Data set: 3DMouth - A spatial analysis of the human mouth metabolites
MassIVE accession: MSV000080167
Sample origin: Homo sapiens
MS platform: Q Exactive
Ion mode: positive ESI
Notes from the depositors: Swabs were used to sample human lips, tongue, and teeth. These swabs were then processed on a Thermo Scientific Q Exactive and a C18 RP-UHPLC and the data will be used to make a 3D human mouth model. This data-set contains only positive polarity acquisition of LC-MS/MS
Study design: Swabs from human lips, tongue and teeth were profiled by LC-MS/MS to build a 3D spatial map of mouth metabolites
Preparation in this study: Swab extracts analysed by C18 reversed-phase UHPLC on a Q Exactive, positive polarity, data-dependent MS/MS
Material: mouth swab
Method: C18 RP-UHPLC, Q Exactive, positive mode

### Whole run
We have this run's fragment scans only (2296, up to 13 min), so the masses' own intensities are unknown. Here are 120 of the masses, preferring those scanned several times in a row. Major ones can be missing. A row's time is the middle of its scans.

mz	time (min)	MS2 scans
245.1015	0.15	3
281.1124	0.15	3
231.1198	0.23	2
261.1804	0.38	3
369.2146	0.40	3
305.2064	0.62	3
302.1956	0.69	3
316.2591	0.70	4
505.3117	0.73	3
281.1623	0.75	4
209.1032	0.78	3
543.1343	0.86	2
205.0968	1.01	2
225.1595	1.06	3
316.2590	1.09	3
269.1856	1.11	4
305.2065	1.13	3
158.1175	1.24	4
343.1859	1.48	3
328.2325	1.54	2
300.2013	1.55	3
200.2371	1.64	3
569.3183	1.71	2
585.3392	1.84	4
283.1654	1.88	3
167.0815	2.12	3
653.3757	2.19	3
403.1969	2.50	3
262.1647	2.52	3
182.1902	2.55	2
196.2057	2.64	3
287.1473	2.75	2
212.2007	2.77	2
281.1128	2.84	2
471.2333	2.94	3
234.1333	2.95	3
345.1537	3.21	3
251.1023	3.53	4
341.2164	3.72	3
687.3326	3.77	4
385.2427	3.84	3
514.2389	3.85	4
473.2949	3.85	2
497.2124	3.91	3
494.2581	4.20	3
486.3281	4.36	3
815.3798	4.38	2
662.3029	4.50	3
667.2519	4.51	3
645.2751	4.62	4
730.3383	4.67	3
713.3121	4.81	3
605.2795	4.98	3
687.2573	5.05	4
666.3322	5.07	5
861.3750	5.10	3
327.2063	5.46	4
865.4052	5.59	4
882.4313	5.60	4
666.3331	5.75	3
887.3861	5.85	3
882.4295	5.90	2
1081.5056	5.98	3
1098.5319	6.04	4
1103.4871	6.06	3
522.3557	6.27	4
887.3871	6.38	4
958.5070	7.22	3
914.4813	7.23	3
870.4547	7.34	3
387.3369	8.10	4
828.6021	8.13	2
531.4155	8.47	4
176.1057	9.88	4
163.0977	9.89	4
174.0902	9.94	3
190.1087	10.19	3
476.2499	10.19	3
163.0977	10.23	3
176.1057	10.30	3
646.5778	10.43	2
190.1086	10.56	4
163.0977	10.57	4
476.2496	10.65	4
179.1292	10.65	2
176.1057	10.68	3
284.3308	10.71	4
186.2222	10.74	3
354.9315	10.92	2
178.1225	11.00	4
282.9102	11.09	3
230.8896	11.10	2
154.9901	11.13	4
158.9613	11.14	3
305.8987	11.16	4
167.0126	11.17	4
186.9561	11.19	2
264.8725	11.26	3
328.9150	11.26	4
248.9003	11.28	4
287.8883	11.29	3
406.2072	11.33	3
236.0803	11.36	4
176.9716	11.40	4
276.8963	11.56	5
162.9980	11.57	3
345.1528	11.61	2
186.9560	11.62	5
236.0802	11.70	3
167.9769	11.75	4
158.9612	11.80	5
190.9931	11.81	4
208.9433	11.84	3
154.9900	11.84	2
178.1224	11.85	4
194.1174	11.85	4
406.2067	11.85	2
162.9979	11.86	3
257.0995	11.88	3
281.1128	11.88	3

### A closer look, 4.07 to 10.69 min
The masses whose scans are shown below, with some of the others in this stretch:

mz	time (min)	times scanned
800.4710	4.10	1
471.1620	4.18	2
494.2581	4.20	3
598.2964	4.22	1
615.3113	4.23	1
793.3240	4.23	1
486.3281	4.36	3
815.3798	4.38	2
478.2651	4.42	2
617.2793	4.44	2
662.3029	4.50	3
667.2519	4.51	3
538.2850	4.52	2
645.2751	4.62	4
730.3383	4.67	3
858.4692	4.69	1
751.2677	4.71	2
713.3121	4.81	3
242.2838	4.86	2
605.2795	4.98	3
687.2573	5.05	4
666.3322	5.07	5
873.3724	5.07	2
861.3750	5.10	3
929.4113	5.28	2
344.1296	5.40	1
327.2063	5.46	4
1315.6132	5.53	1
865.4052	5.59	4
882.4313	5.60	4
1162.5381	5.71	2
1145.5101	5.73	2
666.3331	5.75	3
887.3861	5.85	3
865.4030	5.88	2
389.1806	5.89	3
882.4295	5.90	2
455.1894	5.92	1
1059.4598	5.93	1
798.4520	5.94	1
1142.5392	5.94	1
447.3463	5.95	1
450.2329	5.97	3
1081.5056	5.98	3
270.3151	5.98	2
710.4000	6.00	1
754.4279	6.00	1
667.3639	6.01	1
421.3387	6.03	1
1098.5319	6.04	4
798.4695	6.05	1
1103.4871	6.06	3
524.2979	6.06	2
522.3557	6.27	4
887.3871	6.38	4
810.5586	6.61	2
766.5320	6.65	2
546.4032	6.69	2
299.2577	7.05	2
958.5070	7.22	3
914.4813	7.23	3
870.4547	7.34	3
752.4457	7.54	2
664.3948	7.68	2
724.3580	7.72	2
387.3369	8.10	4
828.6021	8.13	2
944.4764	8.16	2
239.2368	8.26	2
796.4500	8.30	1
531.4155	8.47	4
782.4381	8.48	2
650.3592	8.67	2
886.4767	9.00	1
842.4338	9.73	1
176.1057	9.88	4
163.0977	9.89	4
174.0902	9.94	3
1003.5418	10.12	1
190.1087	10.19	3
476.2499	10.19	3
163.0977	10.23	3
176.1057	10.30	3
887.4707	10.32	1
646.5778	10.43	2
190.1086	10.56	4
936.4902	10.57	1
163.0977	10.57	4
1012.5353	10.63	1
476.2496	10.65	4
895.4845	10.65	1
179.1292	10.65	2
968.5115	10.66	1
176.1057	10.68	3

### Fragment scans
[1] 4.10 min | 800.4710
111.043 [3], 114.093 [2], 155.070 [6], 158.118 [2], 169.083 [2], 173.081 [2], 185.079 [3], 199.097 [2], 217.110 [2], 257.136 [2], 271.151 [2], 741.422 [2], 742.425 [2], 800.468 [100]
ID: Small ions: 158.118 C8H16NO2+. No formula scored well. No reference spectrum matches.

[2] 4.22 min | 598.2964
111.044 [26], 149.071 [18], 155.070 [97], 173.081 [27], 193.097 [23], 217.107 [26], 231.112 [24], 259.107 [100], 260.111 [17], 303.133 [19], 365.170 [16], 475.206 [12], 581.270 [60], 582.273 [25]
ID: Ion formula probably C28H44N3O11+. (p = 0.67).
Peak assignments: 111.044 C6H7O2+ | 149.071 C8H9N2O+ | 173.081 C8H13O4+ | 193.097 C10H13N2O2+ | 217.107 C10H17O5+ | 231.112 C13H15N2O2+ | 259.107 C14H15N2O3+ | 303.133 C16H19N2O4+ | 365.170 C18H25N2O6+ | 475.206 C21H33NO11+• | 581.270 C28H41N2O11+ (loss of NH3)

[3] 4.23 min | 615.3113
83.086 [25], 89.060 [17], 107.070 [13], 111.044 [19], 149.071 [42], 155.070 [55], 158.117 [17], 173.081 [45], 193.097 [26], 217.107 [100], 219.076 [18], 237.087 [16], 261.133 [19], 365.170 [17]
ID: Ion formula probably C29H47N2O12+. (p = 0.54).
Peak assignments: 83.086 C6H11+ | 89.060 C4H9O2+ | 107.070 C4H11O3+ | 111.044 C6H7O2+ | 149.071 C8H9N2O+ | 158.117 C8H16NO2+ | 173.081 C8H13O4+ | 193.097 C10H13N2O2+ | 217.107 C10H17O5+ | 219.076 C11H11N2O3+ | 237.087 C11H13N2O4+ | 261.133 C12H21O6+ | 365.170 C18H25N2O6+

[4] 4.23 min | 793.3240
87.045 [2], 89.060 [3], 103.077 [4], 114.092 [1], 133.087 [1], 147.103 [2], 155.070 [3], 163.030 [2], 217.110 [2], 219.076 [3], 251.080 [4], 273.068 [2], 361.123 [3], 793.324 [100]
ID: Ion formula probably C34H58KO18+. This ion alone may not settle the call.

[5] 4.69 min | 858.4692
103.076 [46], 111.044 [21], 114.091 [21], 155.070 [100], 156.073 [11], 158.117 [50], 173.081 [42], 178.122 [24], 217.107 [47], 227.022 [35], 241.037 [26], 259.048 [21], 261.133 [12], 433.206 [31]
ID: Small ions: 114.091 C6H12NO+, 111.044 C6H7O2+, 103.076 C5H11O2+. No formula scored well. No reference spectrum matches.

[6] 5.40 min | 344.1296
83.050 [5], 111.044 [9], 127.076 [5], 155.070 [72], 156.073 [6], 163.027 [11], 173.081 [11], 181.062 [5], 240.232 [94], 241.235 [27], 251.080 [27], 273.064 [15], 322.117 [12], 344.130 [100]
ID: Small ions: 111.044 C6H7O2+, 83.050 C5H7O+. No formula scored well. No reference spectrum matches.

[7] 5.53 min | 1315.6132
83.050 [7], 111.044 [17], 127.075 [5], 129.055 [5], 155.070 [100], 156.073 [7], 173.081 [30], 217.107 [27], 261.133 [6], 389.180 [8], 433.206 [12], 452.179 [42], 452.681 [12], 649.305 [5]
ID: Small ions: 111.044 C6H7O2+, 83.050 C5H7O+. No formula scored well. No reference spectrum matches.

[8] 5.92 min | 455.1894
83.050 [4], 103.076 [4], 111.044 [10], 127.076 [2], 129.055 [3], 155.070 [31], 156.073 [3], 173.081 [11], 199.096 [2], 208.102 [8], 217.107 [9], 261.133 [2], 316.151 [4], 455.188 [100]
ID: Tentatively Lactone G (AA-DEG), O=C1CCCCC(=O)OCCOCCO1 (C10H16O5, [2M+Na]+). This ion alone may not settle the call. (p = 0.50).
Peak assignments: 83.050 C5H7O+ | 103.076 C5H11O2+ | 111.044 C6H7O2+ | 127.076 C7H11O2+ | 129.055 C6H9O3+ | 173.081 C8H13O4+ | 199.096 C10H15O4+ | 217.107 C10H17O5+ | 261.133 C12H21O6+ | 455.188 C20H32NaO10+ (precursor)

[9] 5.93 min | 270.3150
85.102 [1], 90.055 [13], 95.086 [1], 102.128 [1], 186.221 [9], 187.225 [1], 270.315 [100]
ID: Composition C18H40N+; not identified further.

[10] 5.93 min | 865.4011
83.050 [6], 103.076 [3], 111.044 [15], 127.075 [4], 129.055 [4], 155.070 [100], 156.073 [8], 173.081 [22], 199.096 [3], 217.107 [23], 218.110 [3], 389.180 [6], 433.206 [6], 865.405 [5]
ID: Ion formula probably C40H65O20+. (p = 0.81).
Peak assignments: 83.050 C5H7O+ | 111.044 C6H7O2+ | 129.055 C6H9O3+ | 173.081 C8H13O4+ | 217.107 C10H17O5+ | 389.180 C18H29O9+ | 433.206 C20H33O10+ | 865.405 C40H65O20+ (precursor)

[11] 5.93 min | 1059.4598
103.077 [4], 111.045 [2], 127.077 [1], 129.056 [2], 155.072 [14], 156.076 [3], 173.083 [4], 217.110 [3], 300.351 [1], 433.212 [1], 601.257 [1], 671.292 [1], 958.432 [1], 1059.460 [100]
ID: Ion formula probably C48H76NaO24+. This ion alone may not settle the call.

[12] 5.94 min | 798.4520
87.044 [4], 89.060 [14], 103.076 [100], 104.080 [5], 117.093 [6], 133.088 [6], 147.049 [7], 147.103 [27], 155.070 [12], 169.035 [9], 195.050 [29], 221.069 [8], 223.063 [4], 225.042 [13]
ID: Small ions: 103.076 C5H11O2+, 89.060 C4H9O2+. No formula scored well. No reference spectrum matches.

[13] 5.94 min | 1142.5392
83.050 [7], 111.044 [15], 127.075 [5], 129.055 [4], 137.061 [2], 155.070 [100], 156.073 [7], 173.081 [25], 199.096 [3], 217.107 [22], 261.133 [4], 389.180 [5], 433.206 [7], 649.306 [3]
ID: Small ions: 111.044 C6H7O2+, 83.050 C5H7O+. No formula scored well. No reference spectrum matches.

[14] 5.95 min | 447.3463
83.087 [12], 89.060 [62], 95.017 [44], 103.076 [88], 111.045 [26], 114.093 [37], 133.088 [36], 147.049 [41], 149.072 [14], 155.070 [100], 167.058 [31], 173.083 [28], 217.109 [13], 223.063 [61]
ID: Small ions: 103.076 C5H11O2+, 89.060 C4H9O2+. Often a marker: 89.060 (polyethylene glycol unit); isomers are possible. No formula scored well. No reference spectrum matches.

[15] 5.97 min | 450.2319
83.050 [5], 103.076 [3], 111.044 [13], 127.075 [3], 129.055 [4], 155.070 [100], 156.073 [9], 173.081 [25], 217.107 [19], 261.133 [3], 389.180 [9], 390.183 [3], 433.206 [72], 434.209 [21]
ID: Likely 1,4,7,14,17,20-hexaoxacyclohexacosane-8,13,21,26-tetrone, O=C1CCCCC(=O)OCCOCCOC(=O)CCCCC(=O)OCCOCCO1 (C20H32O10, [M+NH4]+). (p = 0.74).
Peak assignments: 83.050 C5H7O+ | 111.044 C6H7O2+ | 173.081 C8H13O4+ | 217.107 C10H17O5+ | 389.180 C18H29O9+ (loss of C2H7NO) | 433.206 C20H33O10+ (loss of NH3)
Ranked candidates for C20H32O10 [M+NH4]+: 1,4,7,14,17,20-hexaoxacyclohexacosane-8,13,21,26-tetrone, O=C1CCCCC(=O)OCCOCCOC(=O)CCCCC(=O)OCCOCCO1 0.74 | none of these 0.26

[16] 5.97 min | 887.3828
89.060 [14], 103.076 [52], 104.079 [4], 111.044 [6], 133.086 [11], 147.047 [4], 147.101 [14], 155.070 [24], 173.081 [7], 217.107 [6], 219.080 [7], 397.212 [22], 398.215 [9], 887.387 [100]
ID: Likely formula C40H64O20 ([M+Na]+, ion C40H64NaO20+). This ion alone may not settle the call. (p = 0.78).
Peak assignments: 89.060 C4H9O2+ | 103.076 C5H11O2+ | 111.044 C6H7O2+ | 133.086 C6H13O3+ | 147.101 C7H15O3+ | 173.081 C8H13O4+ | 217.107 C10H17O5+ | 887.387 C40H64NaO20+ (precursor)

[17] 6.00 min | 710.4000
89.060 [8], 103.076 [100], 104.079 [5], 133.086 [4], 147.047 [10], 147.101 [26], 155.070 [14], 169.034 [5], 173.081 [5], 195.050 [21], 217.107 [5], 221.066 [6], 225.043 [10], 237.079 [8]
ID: Small ions: 103.076 C5H11O2+, 89.060 C4H9O2+. No formula scored well. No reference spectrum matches.

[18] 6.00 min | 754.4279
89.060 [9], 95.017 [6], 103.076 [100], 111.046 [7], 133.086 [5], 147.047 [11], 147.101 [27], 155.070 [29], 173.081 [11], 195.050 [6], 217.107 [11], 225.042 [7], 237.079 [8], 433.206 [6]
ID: Small ions: 103.076 C5H11O2+, 89.060 C4H9O2+. No formula scored well. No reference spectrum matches.

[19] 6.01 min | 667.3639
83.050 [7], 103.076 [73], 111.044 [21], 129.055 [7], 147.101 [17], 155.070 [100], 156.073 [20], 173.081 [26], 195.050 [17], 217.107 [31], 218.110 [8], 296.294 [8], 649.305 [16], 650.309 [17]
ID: Small ions: 111.044 C6H7O2+, 103.076 C5H11O2+, 83.050 C5H7O+. No formula scored well. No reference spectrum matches.

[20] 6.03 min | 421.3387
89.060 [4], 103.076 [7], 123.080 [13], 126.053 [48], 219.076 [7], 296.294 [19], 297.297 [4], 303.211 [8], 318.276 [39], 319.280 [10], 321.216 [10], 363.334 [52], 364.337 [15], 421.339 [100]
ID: [M+Na]+ of C23H46N2O3; probably pendecamaine, CCCCCCCCCCCCCCCC(=O)NCCC[N+](C)(C)CC(=O)[O-] or a near isomer. (p = 0.74).
Peak assignments: 103.076 C5H11O2+ | 123.080 C8H11O+ | 126.053 C4H9NNaO2+ | 296.294 C19H38NO+ | 318.276 C19H37NNaO+ | 321.216 C16H30N2NaO3+ | 363.334 C21H44N2NaO+ (loss of C2H2O2) | 421.339 C23H46N2NaO3+ (precursor)

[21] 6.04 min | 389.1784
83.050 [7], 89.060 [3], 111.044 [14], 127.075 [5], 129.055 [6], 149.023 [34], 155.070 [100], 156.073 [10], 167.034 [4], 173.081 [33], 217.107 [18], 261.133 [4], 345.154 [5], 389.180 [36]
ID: Tentatively 1,4,7,14,17-pentaoxacyclotricosane-8,13,18,23-tetrone, O=C1CCCCC(=O)OCCOC(=O)CCCCC(=O)OCCOCCO1 (C18H28O9, [M+H]+). (p = 0.65).
Peak assignments: 83.050 C5H7O+ | 111.044 C6H7O2+ | 127.075 C7H11O2+ | 129.055 C6H9O3+ | 149.023 C8H5O3+ | 173.081 C8H13O4+ | 217.107 C10H17O5+ | 345.154 C16H25O8+ (loss of C2H4O) | 389.180 C18H29O9+ (precursor)
Ranked candidates for C18H28O9 [M+H]+: 1,4,7,14,17-pentaoxacyclotricosane-8,13,18,23-tetrone, O=C1CCCCC(=O)OCCOC(=O)CCCCC(=O)OCCOCCO1 0.65 | none of these 0.35

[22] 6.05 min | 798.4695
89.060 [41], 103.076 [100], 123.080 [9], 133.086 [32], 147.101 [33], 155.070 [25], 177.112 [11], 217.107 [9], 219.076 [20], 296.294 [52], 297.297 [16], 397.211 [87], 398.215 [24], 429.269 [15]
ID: Small ions: 103.076 C5H11O2+, 89.060 C4H9O2+. Often a marker: 89.060 (polyethylene glycol unit); isomers are possible. No formula scored well. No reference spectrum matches.

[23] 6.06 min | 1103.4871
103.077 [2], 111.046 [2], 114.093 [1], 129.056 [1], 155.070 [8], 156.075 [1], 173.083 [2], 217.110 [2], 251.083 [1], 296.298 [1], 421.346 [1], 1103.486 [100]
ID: Ion formula probably C52H79O25+. A better scan would help confirm this.

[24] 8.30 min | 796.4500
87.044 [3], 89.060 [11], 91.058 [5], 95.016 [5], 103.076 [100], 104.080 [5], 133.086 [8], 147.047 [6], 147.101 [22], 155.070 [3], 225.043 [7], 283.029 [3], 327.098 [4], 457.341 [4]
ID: Small ions: 103.076 C5H11O2+, 89.060 C4H9O2+. No formula scored well. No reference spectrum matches.

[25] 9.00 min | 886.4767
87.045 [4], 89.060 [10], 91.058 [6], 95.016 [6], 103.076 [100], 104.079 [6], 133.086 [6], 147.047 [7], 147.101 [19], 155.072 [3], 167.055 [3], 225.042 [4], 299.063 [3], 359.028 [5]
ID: Small ions: 103.076 C5H11O2+, 89.060 C4H9O2+. No formula scored well. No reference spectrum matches.

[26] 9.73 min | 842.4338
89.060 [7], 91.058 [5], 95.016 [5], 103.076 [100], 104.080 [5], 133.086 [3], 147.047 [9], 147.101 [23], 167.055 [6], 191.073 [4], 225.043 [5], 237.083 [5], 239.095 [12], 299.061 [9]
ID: Small ions: 103.076 C5H11O2+, 89.060 C4H9O2+. No formula scored well. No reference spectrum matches.

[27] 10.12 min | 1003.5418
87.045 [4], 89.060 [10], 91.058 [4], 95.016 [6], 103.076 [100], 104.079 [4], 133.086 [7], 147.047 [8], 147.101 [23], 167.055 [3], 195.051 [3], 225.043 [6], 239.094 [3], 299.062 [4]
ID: Small ions: 133.086 C6H13O3+, 103.076 C5H11O2+, 89.060 C4H9O2+. No formula scored well. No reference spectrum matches.

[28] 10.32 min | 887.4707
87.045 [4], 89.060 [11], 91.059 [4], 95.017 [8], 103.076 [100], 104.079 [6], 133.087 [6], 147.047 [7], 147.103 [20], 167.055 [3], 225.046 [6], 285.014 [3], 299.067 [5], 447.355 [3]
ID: Small ions: 103.076 C5H11O2+, 89.060 C4H9O2+. No formula scored well. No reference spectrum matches.

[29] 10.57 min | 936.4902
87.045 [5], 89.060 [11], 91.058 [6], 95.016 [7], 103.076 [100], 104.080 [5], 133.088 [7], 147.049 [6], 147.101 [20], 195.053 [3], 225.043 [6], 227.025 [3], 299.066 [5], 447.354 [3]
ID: Small ions: 103.076 C5H11O2+, 89.060 C4H9O2+. No formula scored well. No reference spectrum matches.

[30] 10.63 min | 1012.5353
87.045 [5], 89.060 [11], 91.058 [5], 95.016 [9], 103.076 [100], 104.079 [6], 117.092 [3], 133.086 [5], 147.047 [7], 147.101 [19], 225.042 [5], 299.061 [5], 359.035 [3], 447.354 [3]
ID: Small ions: 103.076 C5H11O2+, 89.060 C4H9O2+. No formula scored well. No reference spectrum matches.

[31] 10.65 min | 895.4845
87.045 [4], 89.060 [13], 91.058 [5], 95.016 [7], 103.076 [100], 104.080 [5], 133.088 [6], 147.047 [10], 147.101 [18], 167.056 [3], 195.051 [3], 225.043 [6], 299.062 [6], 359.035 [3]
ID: Small ions: 103.076 C5H11O2+, 89.060 C4H9O2+. No formula scored well. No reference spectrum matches.

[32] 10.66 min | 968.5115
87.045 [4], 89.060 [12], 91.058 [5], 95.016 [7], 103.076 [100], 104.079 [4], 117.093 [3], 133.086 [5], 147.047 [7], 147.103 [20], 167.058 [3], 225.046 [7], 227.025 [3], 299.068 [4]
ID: Small ions: 133.086 C6H13O3+, 103.076 C5H11O2+, 89.060 C4H9O2+. No formula scored well. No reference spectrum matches.

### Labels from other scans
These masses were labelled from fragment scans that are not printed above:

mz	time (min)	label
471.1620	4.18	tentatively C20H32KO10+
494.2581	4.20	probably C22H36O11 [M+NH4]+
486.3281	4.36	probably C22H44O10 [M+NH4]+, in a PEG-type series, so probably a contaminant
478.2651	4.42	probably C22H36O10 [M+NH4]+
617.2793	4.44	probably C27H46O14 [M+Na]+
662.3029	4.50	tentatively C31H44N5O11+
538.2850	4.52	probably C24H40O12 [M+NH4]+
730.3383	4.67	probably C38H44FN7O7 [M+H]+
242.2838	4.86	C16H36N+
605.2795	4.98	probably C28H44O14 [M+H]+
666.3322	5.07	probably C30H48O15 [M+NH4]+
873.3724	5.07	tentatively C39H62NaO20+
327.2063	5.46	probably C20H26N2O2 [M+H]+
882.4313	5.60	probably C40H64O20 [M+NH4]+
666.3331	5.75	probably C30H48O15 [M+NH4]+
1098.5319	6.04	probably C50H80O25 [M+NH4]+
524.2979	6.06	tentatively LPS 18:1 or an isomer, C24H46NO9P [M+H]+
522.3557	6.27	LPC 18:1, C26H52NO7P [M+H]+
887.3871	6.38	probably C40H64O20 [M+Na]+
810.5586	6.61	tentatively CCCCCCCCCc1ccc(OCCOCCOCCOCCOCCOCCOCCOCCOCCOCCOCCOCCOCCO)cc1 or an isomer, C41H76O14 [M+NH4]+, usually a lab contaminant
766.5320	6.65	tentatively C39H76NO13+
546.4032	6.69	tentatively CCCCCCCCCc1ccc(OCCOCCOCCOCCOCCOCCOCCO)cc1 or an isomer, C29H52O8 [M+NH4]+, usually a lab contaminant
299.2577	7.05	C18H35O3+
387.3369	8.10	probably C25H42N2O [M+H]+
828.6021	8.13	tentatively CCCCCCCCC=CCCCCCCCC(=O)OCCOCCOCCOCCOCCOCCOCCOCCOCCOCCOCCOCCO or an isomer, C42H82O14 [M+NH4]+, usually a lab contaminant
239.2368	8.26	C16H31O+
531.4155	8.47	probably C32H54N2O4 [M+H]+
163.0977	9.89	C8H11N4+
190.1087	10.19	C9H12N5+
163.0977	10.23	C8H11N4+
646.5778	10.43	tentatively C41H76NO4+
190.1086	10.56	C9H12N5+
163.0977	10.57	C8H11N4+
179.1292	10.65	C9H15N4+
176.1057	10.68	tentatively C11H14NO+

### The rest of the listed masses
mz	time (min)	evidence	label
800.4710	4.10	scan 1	unlabelled
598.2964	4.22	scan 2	tentatively C28H44N3O11+
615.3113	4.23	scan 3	tentatively C29H47N2O12+
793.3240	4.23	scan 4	tentatively C34H58KO18+
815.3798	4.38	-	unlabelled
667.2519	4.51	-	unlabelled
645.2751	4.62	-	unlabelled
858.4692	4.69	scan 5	unlabelled
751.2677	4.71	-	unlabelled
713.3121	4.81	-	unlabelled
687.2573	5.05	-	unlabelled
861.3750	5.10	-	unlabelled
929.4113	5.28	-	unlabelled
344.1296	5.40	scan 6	unlabelled
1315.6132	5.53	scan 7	unlabelled
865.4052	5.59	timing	probably [M+H]+ of the molecule that gives 882.4313 (C40H64O20)
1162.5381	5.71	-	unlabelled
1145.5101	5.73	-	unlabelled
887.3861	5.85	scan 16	probably C40H64O20 [M+Na]+
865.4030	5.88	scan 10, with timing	probably [M+H]+ of the molecule that gives 887.3861 (C40H64O20)
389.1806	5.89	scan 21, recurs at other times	tentatively 1,4,7,14,17-pentaoxacyclotricosane-8,13,18,23-tetrone, C18H28O9 [M+H]+, usually a lab contaminant (perhaps background, or a peak's tail)
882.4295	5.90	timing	probably [M+NH4]+ of the molecule that gives 887.3861 (C40H64O20)
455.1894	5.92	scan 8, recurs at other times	tentatively Lactone G (AA-DEG), C10H16O5 [2M+Na]+, usually a lab contaminant (perhaps background, or a peak's tail)
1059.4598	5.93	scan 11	tentatively C48H76NaO24+
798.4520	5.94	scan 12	unlabelled
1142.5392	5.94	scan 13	unlabelled
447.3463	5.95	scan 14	unlabelled
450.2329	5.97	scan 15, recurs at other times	likely 1,4,7,14,17,20-hexaoxacyclohexacosane-8,13,21,26-tetrone, C20H32O10 [M+NH4]+, usually a lab contaminant (perhaps background, or a peak's tail)
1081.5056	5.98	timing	probably [M+H]+ of the molecule that gives 1098.5319 (C50H80O25)
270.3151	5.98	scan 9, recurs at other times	probably C18H40N+ (perhaps background, or a peak's tail)
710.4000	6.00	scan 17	unlabelled
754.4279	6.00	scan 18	unlabelled
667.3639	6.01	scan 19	unlabelled
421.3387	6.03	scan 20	likely pendecamaine or an isomer, C23H46N2O3 [M+Na]+, usually a lab contaminant
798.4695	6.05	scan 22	unlabelled
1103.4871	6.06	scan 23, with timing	tentatively C52H79O25+, though it may just be [M+Na]+ of the molecule that gives 1098.5319 (C50H80O25)
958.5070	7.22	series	probably a PEG-type polymer or detergent, in a series with steps of C2H4O
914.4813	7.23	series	probably a PEG-type polymer or detergent, in a series with steps of C2H4O
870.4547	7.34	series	probably a PEG-type polymer or detergent, in a series with steps of C2H4O
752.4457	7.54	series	probably a PEG-type polymer or detergent, in a series with steps of C2H4O
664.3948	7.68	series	probably a PEG-type polymer or detergent, in a series with steps of C2H4O
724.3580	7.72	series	probably a PEG-type polymer or detergent, in a series with steps of C2H4O
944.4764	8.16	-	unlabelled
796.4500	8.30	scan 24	unlabelled
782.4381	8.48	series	probably a PEG-type polymer or detergent, in a series with steps of C2H4O
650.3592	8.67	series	probably a PEG-type polymer or detergent, in a series with steps of C2H4O
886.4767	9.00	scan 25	unlabelled
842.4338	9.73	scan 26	unlabelled
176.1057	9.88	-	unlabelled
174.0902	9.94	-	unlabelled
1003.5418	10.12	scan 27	unlabelled
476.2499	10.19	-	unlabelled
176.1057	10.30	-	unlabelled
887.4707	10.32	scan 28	unlabelled
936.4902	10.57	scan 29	unlabelled
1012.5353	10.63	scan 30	unlabelled
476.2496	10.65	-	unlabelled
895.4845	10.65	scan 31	unlabelled
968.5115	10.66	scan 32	unlabelled

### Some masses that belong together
- At 5.60 min, 2 masses probably come from one molecule, C40H64O20: 882.4313 [M+NH4]+ and 865.4052 [M+H]+.
- At 5.85 min, 3 masses probably come from one molecule, C40H64O20: 887.3861 [M+Na]+, 865.4030 [M+H]+ and 882.4295 [M+NH4]+.
- At 6.04 min, 2 masses probably come from one molecule, C50H80O25: 1098.5319 [M+NH4]+ and 1081.5056 [M+H]+.